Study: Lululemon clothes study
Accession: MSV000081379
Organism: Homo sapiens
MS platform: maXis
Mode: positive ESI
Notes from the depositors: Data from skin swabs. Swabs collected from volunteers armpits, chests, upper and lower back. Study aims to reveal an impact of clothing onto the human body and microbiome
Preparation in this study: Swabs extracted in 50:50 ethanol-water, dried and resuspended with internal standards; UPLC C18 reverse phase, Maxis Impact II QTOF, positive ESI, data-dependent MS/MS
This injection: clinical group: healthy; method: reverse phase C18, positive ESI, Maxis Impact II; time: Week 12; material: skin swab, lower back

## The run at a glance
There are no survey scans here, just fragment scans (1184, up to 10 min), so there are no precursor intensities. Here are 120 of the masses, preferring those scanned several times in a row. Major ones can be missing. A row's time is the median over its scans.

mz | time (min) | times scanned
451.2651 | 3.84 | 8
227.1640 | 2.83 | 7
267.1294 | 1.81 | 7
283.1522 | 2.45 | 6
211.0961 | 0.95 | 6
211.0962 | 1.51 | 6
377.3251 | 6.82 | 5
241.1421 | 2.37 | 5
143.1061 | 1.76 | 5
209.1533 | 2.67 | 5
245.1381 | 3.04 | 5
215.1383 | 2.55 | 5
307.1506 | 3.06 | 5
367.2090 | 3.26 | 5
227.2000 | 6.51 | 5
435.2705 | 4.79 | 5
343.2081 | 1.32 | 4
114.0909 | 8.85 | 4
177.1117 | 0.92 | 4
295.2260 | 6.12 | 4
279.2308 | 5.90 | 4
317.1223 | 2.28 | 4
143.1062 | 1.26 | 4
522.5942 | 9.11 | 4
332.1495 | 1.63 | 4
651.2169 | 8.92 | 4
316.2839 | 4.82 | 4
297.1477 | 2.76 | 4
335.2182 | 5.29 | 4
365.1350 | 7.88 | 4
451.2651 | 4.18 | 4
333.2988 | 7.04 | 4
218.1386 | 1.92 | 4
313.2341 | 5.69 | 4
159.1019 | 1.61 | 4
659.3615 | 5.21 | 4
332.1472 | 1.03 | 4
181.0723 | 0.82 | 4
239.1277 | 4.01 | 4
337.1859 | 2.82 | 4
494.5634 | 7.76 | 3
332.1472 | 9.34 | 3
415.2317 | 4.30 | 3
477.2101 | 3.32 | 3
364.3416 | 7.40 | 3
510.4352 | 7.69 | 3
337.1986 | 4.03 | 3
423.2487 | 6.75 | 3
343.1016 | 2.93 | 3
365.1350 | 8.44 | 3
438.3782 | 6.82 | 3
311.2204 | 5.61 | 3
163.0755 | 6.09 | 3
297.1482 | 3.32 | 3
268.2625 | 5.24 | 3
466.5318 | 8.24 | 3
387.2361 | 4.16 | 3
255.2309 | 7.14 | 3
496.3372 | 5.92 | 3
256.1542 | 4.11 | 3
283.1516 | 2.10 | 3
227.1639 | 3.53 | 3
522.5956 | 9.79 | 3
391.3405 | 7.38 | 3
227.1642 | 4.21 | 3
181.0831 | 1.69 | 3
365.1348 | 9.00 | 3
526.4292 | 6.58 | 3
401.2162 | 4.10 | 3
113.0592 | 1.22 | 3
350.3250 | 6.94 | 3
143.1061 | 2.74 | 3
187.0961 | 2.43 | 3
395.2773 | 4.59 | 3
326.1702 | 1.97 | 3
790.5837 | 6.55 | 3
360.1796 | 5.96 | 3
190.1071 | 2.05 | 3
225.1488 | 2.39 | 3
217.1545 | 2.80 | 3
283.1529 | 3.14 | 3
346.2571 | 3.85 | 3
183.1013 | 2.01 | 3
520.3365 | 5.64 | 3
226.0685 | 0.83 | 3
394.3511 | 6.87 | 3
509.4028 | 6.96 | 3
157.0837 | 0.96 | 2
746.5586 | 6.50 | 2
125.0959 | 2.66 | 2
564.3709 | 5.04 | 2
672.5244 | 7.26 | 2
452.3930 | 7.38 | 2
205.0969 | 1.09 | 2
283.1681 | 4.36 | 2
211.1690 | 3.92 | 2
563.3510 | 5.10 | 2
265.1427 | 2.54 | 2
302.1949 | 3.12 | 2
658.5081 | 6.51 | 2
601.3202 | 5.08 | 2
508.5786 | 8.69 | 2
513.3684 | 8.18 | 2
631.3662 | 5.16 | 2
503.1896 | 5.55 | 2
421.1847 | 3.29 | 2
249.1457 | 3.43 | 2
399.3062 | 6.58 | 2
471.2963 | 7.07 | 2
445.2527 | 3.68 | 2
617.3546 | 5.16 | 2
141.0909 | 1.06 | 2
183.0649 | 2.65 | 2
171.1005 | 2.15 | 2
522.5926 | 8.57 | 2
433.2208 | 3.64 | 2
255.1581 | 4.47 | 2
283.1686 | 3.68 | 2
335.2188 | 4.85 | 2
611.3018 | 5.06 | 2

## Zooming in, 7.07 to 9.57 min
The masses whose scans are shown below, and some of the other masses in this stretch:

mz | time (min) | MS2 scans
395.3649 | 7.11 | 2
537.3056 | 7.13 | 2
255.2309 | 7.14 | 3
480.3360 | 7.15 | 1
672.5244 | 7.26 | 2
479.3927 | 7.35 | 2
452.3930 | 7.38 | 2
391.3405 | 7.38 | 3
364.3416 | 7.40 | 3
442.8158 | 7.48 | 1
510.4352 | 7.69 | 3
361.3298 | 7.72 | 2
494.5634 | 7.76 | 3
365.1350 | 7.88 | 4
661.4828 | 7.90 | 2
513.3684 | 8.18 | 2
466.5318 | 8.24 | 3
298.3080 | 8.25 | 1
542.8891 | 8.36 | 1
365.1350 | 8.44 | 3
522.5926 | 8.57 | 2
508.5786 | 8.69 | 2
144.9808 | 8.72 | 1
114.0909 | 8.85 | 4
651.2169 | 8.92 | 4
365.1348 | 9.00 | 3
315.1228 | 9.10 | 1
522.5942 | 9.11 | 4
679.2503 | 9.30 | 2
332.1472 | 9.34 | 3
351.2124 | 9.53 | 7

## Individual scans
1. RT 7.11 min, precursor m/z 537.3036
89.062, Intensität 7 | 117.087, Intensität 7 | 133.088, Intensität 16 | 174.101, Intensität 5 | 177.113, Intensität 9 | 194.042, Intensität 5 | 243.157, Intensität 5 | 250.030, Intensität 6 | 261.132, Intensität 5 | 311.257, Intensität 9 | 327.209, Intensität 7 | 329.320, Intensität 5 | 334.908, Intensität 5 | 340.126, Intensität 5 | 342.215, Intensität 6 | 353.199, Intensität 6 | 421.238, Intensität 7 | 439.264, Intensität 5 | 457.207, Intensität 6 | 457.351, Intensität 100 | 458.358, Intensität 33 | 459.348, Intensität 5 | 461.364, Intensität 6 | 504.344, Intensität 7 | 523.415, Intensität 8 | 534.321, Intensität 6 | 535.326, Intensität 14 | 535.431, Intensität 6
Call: Tentative composition C24H50NaO9S+. This ion alone may not settle the call.
Fragment ions: m/z 457.351 C24H50NaO6+ (SO3 lost) | m/z 353.199 C16H33O6S+ (C8H17NaO3 lost) | m/z 311.257 C17H36NaO3+ | m/z 177.113 C8H17O4+ | m/z 133.088 C6H13O3+

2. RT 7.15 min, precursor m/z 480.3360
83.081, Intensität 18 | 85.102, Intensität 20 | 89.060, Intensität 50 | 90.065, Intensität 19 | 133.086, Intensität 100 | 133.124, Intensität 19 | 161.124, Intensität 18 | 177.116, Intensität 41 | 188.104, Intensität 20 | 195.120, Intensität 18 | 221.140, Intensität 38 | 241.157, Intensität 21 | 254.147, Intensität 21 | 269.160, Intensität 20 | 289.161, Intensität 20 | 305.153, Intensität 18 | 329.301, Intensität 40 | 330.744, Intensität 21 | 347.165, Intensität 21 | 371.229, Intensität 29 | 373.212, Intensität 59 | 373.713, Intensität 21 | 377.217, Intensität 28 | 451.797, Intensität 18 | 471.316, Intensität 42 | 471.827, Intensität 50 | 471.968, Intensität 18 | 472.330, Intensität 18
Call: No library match. No formula scored well. Small ions: 133.124 C7H17O2+, 89.060 C4H9O2+, 85.102 C6H13+.

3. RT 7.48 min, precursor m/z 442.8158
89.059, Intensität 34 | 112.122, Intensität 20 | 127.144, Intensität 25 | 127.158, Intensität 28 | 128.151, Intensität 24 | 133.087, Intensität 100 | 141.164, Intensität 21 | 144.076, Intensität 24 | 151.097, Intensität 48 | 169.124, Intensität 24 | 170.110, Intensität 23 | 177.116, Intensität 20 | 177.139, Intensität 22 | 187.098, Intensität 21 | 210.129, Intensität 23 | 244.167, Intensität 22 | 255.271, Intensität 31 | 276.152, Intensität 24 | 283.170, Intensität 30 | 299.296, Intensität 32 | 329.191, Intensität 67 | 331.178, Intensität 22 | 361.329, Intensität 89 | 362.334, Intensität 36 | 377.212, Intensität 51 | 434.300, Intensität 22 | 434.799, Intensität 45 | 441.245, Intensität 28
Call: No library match. No formula scored well. Small ions: 141.164 C10H21+, 89.059 C4H9O2+.

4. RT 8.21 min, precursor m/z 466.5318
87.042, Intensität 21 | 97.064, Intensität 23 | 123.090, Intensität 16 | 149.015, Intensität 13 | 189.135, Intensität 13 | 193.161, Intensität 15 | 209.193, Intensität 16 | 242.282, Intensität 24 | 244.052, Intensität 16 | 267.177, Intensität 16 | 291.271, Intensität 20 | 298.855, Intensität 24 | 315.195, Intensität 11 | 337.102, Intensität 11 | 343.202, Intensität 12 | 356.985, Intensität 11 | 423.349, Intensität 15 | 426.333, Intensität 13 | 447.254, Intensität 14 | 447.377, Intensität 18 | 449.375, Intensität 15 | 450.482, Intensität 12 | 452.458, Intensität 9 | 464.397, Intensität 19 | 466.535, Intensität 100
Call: Tentative composition C32H68N+. This scan alone may not settle the call. Some main peaks are unassigned, so the spectrum may be mixed.

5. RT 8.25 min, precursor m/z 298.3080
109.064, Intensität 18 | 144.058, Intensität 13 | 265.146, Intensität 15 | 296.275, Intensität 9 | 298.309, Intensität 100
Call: Tentative composition C19H40NO+. This scan alone may not settle the call.

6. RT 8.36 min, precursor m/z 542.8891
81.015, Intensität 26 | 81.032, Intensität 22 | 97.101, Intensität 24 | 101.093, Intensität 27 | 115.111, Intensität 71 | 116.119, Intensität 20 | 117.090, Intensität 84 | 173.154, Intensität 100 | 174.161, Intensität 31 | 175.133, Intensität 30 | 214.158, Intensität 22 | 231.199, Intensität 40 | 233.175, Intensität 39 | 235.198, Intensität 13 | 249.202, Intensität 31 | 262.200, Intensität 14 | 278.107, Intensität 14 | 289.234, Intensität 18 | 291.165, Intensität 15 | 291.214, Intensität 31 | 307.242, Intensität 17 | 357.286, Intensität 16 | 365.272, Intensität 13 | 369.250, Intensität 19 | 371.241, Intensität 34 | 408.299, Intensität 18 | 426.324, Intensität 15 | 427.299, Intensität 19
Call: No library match. No formula scored well. Small ions: 116.119 C5H14N3+, 97.101 C7H13+.

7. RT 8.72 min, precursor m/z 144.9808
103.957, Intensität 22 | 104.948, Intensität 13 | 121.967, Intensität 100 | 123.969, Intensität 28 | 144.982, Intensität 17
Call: Likely inorganic or metal-containing ion. This scan alone may not settle the call.

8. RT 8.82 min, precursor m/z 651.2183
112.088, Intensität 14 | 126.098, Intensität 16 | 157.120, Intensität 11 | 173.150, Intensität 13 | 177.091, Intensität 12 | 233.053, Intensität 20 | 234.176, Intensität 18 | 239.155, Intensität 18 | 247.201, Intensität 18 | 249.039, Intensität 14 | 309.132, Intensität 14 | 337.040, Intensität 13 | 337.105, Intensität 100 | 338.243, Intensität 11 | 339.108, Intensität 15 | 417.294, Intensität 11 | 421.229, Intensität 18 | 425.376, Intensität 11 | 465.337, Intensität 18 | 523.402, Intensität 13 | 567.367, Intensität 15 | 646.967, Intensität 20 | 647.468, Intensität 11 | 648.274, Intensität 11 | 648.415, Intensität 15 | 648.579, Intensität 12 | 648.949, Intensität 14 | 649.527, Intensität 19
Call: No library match. No formula scored well.

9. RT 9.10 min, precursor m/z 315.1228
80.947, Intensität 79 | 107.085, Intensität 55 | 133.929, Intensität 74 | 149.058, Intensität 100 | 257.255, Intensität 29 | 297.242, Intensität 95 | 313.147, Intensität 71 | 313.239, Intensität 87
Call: Tentative composition C18H19O5+. This ion alone may not settle the call.

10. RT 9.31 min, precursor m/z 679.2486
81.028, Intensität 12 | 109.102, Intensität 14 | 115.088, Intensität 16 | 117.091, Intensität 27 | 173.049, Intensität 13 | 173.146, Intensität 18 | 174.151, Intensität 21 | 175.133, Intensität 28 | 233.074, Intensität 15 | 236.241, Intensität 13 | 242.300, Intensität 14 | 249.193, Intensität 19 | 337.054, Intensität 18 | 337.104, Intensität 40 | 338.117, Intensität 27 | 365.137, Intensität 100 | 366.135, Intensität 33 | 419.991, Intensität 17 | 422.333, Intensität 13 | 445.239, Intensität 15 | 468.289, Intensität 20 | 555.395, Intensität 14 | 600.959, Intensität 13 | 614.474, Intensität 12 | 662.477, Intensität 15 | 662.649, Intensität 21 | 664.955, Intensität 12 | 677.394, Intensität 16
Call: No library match. No formula scored well. Small ions: 174.151 C9H20NO2+, 115.088 C5H11N2O+, 109.102 C8H13+.

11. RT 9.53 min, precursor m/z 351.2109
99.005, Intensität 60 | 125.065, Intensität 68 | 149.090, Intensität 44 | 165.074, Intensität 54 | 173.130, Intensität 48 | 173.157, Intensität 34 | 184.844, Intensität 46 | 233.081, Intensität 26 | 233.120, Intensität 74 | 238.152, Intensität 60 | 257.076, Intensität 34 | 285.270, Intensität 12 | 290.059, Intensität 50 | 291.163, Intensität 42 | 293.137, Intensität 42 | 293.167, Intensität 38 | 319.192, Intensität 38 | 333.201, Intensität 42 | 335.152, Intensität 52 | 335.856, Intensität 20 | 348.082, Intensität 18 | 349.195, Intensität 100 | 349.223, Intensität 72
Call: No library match. No formula scored well. Precursor loses H2O to 333.201. Small ions: 149.090 C5H13N2O3+.

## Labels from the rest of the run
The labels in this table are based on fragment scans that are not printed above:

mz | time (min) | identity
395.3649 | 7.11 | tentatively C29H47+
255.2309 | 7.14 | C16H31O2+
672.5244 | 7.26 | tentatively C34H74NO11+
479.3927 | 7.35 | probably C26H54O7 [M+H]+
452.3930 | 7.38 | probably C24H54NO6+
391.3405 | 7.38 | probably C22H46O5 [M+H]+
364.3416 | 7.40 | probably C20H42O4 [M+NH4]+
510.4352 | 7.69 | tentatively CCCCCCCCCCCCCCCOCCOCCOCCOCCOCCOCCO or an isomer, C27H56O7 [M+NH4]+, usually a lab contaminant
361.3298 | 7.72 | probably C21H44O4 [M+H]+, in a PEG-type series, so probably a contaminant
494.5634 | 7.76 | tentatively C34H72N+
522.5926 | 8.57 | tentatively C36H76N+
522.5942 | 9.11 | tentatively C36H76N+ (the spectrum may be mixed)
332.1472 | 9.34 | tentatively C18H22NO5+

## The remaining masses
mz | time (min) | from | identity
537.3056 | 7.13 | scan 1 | tentatively C24H50NaO9S+
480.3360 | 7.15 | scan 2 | not assigned
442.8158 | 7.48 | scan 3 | not assigned
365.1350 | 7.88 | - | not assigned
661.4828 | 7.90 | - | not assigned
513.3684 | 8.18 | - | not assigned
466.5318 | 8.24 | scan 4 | tentatively C32H68N+ (the spectrum may be mixed)
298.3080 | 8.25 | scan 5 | tentatively C19H40NO+
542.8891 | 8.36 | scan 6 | not assigned
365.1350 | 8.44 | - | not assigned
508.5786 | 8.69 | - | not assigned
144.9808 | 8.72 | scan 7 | probably an inorganic or metal-containing ion
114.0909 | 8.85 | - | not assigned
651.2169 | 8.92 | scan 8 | not assigned
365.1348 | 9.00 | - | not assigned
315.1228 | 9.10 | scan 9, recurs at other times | tentatively C18H19O5+ (perhaps background, or a peak's tail)
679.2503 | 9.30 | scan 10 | not assigned
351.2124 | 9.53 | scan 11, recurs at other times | not assigned (perhaps background, or a peak's tail)